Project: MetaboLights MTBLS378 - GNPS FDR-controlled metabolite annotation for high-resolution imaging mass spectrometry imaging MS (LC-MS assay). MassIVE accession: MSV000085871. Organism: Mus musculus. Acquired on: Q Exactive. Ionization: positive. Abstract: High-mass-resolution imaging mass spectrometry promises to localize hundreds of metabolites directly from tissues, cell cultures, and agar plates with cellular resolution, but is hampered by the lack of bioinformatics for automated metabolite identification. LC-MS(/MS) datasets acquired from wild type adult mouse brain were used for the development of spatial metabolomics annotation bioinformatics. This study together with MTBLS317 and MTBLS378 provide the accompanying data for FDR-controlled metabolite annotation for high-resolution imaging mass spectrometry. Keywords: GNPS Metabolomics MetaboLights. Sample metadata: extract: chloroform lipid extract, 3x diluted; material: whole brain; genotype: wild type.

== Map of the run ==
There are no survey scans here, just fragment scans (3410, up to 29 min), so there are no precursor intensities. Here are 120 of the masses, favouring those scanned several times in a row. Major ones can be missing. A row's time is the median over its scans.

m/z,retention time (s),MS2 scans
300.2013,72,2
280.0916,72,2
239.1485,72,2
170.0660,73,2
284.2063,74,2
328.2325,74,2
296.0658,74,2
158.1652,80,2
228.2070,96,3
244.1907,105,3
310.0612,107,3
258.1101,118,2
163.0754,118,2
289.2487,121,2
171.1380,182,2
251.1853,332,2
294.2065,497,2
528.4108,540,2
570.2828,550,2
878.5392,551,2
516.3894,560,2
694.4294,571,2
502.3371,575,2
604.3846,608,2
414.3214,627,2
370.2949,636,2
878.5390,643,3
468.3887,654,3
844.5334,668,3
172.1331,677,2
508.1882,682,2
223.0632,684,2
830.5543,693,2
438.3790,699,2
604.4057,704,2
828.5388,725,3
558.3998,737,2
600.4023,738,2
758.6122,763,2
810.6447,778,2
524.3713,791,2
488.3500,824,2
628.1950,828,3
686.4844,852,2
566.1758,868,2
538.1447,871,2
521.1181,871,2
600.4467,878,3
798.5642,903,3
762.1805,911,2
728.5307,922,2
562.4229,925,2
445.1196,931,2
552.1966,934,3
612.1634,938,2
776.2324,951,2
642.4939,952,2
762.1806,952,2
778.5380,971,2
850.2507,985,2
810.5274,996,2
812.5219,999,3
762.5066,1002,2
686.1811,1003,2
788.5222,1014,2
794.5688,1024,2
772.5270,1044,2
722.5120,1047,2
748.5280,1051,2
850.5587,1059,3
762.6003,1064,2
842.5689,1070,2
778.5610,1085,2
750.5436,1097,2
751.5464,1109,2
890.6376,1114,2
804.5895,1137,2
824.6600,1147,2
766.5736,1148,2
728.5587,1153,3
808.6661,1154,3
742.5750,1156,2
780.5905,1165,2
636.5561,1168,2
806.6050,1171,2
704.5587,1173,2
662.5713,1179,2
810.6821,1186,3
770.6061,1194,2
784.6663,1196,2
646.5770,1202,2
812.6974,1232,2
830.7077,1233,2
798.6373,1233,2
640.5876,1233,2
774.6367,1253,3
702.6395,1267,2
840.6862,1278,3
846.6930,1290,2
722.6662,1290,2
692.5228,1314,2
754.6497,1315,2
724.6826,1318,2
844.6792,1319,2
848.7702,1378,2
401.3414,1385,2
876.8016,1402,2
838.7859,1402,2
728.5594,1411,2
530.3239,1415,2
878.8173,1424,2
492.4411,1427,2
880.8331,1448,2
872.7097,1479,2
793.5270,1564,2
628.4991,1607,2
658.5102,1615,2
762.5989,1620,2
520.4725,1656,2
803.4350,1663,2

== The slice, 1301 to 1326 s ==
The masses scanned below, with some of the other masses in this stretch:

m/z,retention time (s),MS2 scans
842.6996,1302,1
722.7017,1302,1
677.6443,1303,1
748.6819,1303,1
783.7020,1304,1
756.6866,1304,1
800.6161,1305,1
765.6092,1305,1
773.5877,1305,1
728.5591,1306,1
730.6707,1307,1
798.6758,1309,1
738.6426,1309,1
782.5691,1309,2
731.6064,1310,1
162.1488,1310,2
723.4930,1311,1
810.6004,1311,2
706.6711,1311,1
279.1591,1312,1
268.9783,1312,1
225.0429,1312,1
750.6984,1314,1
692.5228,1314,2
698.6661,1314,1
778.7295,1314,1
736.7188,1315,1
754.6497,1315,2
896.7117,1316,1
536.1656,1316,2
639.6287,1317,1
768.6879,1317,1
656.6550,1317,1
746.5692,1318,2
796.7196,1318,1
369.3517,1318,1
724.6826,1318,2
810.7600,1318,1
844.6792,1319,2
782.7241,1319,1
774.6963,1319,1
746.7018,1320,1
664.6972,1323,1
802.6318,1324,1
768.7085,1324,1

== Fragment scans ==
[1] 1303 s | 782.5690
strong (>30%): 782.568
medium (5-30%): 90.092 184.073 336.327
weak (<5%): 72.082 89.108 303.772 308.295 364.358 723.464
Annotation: Ion C44H81NO8P+, likely [M+H]+ of C44H80NO8P; structure open. (p = 0.82). Likely class: Glycerophospholipids.
Peaks: m/z 782.568 C44H81NO8P+ (precursor) | m/z 364.358 C24H46NO+ | m/z 336.327 C22H42NO+ | m/z 308.295 C20H38NO+ | m/z 184.073 C5H15NO4P+ | m/z 90.092 C4H12NO+ | m/z 72.082 C4H10N+

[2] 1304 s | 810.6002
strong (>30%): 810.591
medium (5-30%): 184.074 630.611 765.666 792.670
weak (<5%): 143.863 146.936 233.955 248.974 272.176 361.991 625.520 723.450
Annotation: phosphatidylcholine; PC 38:4; C46H84NO8P; [M+H]+. Only the total of carbons and double bonds is known.
Peaks: m/z 184.074 C5H15NO4P+

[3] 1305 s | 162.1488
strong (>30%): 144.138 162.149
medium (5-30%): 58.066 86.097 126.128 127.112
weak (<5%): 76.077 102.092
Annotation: The ion is C8H20NO2+. (p = 0.99).
Peaks: m/z 162.149 C8H20NO2+ (precursor) | m/z 144.138 C8H18NO+ (H2O lost) | m/z 127.112 C8H15O+ (H2O + NH3 lost) | m/z 126.128 C8H16N+ (2 H2O lost) | m/z 102.092 C5H12NO+ (C3H8O lost) | m/z 86.097 C5H12N+ (C3H8O2 lost) | m/z 76.077 C3H10NO+ (C5H10O lost) | m/z 58.066 C3H8N+

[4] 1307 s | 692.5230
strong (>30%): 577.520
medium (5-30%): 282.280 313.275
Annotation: The ion is C37H75NO8P+. (p = 0.97). Likely class: Glycerophospholipids.
Peaks: m/z 313.275 C19H37O3+ | m/z 282.280 C18H36NO+

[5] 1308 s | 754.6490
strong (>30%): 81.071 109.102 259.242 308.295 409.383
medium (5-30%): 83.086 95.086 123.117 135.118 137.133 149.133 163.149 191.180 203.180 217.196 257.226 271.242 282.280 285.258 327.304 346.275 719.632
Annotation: Best ion formula, uncertain: C52H84NO2+. (p = 0.82). Likely class: Prenol lipids.
Peaks: m/z 409.383 C30H49+ | m/z 346.275 C22H36NO2+ | m/z 327.304 C24H39+ | m/z 308.295 C20H38NO+ | m/z 285.258 C21H33+ | m/z 282.280 C18H36NO+ | m/z 271.242 C20H31+ | m/z 259.242 C19H31+ | m/z 257.226 C19H29+ | m/z 217.196 C16H25+ | m/z 203.180 C15H23+ | m/z 191.180 C14H23+ | m/z 163.149 C12H19+ | m/z 149.133 C11H17+ | m/z 137.133 C10H17+ | m/z 135.118 C10H15+ | m/z 123.117 C9H15+ | m/z 109.102 C8H13+ | m/z 95.086 C7H11+ | m/z 83.086 C6H11+ | m/z 81.071 C6H9+

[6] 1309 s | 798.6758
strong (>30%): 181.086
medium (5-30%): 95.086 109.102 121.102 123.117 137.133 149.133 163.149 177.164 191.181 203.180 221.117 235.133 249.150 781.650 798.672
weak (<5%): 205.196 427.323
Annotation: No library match. No confident formula. Neutral losses: NH3 to 781.650. By mass alone: 163.149 C12H19+, 149.133 C11H17+, 137.133 C10H17+, 123.117 C9H15+, 121.102 C9H13+, 109.102 C8H13+, 95.086 C7H11+.

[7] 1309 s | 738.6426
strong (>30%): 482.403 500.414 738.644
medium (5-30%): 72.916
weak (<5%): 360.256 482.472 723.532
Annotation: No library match. Formula candidates: C48H84NO4+ 0.30.

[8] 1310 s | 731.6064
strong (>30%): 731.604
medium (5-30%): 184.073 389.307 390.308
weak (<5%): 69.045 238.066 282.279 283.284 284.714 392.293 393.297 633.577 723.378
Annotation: sphingomyelin; SM 36:1;O2; C41H83N2O6P; [M+H]+. Only the total of carbons and double bonds is known.
Peaks: m/z 731.604 C41H84N2O6P+ (precursor) | m/z 282.279 C18H36NO+ | m/z 184.073 C5H15NO4P+ | m/z 69.045 C3H5N2+

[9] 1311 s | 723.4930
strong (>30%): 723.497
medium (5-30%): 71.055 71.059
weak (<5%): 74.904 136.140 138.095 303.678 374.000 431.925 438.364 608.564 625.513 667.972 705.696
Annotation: The ion is C39H73NaO8P+. A better scan would help confirm this.

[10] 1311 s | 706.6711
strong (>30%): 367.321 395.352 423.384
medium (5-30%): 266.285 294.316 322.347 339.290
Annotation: Best ion formula, uncertain: C45H88NO4+.
Peaks: m/z 423.384 C27H51O3+ | m/z 395.352 C25H47O3+ | m/z 367.321 C23H43O3+ | m/z 339.290 C21H39O3+ | m/z 322.347 C22H44N+ | m/z 294.316 C20H40N+ | m/z 266.285 C18H36N+

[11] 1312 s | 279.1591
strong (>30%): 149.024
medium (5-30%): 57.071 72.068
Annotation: Ion C16H23O4+, likely [M+H]+ of C16H22O4; structure open. (p = 0.99). Likely class: Benzene and substituted derivatives.
Peaks: m/z 149.024 C8H5O3+ | m/z 57.071 C4H9+

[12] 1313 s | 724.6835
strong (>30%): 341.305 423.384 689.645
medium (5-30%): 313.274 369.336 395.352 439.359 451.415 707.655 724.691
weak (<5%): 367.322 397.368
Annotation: Level 3: DG 18:0_24:1 | C45H86O5 | [M+NH4]+.
Peaks: m/z 724.691 C45H90NO5+ (precursor) | m/z 707.655 C45H87O5+ (NH3 lost) | m/z 689.645 C45H85O4+ (H2O + NH3 lost) | m/z 451.415 C29H55O3+ | m/z 423.384 C27H51O3+ | m/z 397.368 C25H49O3+ | m/z 395.352 C25H47O3+ | m/z 369.336 C23H45O3+ | m/z 367.322 C23H43O3+ | m/z 341.305 C21H41O3+ | m/z 313.274 C19H37O3+

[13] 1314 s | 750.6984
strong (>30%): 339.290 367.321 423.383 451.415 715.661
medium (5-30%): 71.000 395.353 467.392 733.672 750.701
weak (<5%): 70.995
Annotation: Fragments are those of a diacylglycerol. Mass fits DG 44:2, C47H88O5, as [M+NH4]+.
Peaks: m/z 750.701 C47H92NO5+ (precursor) | m/z 733.672 C47H89O5+ (NH3 lost) | m/z 715.661 C47H87O4+ (H2O + NH3 lost) | m/z 451.415 C29H55O3+ | m/z 423.383 C27H51O3+ | m/z 395.353 C25H47O3+ | m/z 367.321 C23H43O3+ | m/z 339.290 C21H39O3+

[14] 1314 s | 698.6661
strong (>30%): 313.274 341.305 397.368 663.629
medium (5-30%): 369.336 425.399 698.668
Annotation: Fragments are those of a diacylglycerol. Mass fits DG 40:0, C43H84O5, as [M+NH4]+. Only the total of carbons and double bonds is known.
Peaks: m/z 698.668 C43H88NO5+ (precursor) | m/z 663.629 C43H83O4+ (H2O + NH3 lost) | m/z 425.399 C27H53O3+ | m/z 397.368 C25H49O3+ | m/z 369.336 C23H45O3+ | m/z 341.305 C21H41O3+ | m/z 313.274 C19H37O3+

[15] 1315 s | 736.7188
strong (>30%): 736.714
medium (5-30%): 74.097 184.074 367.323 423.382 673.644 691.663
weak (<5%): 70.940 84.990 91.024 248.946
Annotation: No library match. No confident formula. Neutral losses: C2H7N to 691.663. By mass alone: 74.097 C4H12N+.

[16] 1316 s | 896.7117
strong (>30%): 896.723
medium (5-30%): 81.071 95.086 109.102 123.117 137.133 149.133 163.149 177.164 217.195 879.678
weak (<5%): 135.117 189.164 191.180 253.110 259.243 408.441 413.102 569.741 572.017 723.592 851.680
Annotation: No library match. No confident formula. By mass alone: 163.149 C12H19+, 149.133 C11H17+, 137.133 C10H17+, 135.117 C10H15+, 123.117 C9H15+, 109.102 C8H13+, 95.086 C7H11+, 81.071 C6H9+.

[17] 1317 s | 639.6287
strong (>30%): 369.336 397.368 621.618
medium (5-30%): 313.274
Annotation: The ion is C41H83O4+. (p = 1.00). Likely class: Glycerolipids.
Peaks: m/z 621.618 C41H81O3+ (H2O lost) | m/z 397.368 C25H49O3+ | m/z 369.336 C23H45O3+ | m/z 313.274 C19H37O3+

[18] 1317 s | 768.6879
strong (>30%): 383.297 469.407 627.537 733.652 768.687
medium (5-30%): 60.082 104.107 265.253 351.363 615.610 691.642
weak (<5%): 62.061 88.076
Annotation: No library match. No confident formula. Neutral losses: H2O + NH3 to 733.652. By mass alone: 104.107 C5H14NO+, 60.082 C3H10N+. Commonly read as 104.107 (choline), though other structures fit.

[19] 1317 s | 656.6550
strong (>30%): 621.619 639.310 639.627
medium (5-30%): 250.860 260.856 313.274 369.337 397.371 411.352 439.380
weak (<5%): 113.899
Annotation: Ion C41H86NO4+, likely [M+NH4]+ of C41H82O4; structure open. (p = 0.93). Likely class: Glycerolipids. A better scan would help confirm this.
Peaks: m/z 639.627 C41H83O4+ (NH3 lost) | m/z 621.619 C41H81O3+ (H2O + NH3 lost) | m/z 313.274 C19H37O3+

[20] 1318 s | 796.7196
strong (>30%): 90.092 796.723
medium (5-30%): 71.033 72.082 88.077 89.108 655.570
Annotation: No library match. No confident formula. By mass alone: 90.092 C4H12NO+, 89.108 C4H13N2+, 88.077 C4H10NO+, 72.082 C4H10N+.

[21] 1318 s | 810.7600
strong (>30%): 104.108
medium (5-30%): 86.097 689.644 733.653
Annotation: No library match. No confident formula. By mass alone: 104.108 C5H14NO+, 86.097 C5H12N+. Commonly read as 104.108 (choline), though other structures fit.

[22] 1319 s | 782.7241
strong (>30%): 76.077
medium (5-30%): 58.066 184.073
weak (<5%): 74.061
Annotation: The ion is C48H96NO6+. (p = 0.95)

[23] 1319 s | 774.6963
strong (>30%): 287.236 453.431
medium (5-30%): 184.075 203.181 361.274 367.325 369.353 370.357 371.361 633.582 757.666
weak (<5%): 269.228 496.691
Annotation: Best ion formula, uncertain: C49H92NO5+.
Peaks: m/z 757.666 C49H89O5+ (NH3 lost) | m/z 633.582 C41H77O4+ | m/z 453.431 C29H57O3+ | m/z 369.353 C27H45+ | m/z 361.274 C23H37O3+ | m/z 287.236 C20H31O+ | m/z 269.228 C20H29+ | m/z 203.181 C15H23+ | m/z 184.075 C12H10NO+

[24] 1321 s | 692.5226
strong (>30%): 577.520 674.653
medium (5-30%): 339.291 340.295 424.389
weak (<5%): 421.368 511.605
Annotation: The ion is C37H75NO8P+. (p = 0.97). Likely class: Glycerophospholipids.
Peaks: m/z 421.368 C27H49O3+ | m/z 339.291 C21H39O3+

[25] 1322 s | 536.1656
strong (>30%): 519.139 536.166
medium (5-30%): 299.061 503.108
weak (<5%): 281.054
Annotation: Likely siloxane background ion. A better scan would help confirm this. (p = 0.93)

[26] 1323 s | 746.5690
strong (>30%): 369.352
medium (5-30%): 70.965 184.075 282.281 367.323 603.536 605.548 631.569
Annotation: Best ion formula, uncertain: C41H81NO8P+. (p = 0.85). Likely class: Glycerophospholipids.
Peaks: m/z 605.548 C39H73O4+ | m/z 603.536 C39H71O4+ | m/z 369.352 C27H45+ | m/z 367.323 C23H43O3+ | m/z 282.281 C18H36NO+

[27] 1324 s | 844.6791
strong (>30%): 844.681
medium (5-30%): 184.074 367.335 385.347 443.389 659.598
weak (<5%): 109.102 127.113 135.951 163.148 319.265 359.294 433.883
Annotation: Ion C48H95NO8P+, likely [M+H]+ of C48H94NO8P; structure open. (p = 0.79).
Peaks: m/z 844.681 C48H95NO8P+ (precursor) | m/z 659.598 C43H79O4+ | m/z 443.389 C30H51O2+ | m/z 385.347 C27H45O+ | m/z 367.335 C27H43+ | m/z 359.294 C24H39O2+ | m/z 319.265 C21H35O2+ | m/z 184.074 C5H15NO4P+ | m/z 163.148 C12H19+ | m/z 127.113 C8H15O+ | m/z 109.102 C8H13+

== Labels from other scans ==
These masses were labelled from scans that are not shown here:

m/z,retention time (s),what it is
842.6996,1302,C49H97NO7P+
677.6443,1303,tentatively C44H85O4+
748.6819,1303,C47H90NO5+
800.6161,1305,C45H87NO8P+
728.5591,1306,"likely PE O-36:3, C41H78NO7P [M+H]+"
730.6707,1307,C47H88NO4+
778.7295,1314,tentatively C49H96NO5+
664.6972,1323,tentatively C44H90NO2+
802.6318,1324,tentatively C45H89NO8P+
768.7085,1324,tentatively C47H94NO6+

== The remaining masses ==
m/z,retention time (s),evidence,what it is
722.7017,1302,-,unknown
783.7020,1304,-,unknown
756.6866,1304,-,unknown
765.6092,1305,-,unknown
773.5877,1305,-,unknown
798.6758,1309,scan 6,unknown
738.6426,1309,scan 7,unknown
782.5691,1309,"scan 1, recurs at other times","probably C44H80NO8P [M+H]+ (perhaps background, or a peak's tail)"
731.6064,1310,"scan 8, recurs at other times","SM 36:1;O2, C41H83N2O6P [M+H]+ (perhaps background, or a peak's tail)"
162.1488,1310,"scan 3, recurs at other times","C8H20NO2+ (perhaps background, or a peak's tail)"
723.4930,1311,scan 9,probably C39H73NaO8P+
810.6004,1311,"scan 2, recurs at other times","PC 38:4, C46H84NO8P [M+H]+ (perhaps background, or a peak's tail)"
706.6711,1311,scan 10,tentatively C45H88NO4+
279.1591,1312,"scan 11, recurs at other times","probably C16H22O4 [M+H]+ (perhaps background, or a peak's tail)"
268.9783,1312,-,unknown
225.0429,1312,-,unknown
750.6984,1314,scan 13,"DG 44:2, C47H88O5 [M+NH4]+"
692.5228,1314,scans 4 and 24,C37H75NO8P+
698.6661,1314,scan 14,"DG 40:0, C43H84O5 [M+NH4]+"
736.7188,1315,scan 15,unknown
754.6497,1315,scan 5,tentatively C52H84NO2+
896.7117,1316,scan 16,unknown
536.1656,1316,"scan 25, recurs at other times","probably a siloxane background ion (perhaps background, or a peak's tail)"
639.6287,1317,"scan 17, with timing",probably [M+H]+ of the molecule that gives 656.6550 (C41H82O4)
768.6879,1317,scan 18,unknown
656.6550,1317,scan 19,probably C41H82O4 [M+NH4]+
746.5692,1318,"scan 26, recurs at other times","tentatively C41H81NO8P+ (perhaps background, or a peak's tail)"
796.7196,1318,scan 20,unknown
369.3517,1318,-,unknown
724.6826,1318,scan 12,"DG 18:0_24:1, C45H86O5 [M+NH4]+"
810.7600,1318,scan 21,unknown
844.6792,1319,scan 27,probably C48H94NO8P [M+H]+
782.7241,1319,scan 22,C48H96NO6+
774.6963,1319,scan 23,tentatively C49H92NO5+
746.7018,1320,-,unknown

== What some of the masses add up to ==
- At 1317 s, 2 masses probably come from one molecule, C41H82O4: 656.6550 [M+NH4]+ and 639.6287 [M+H]+.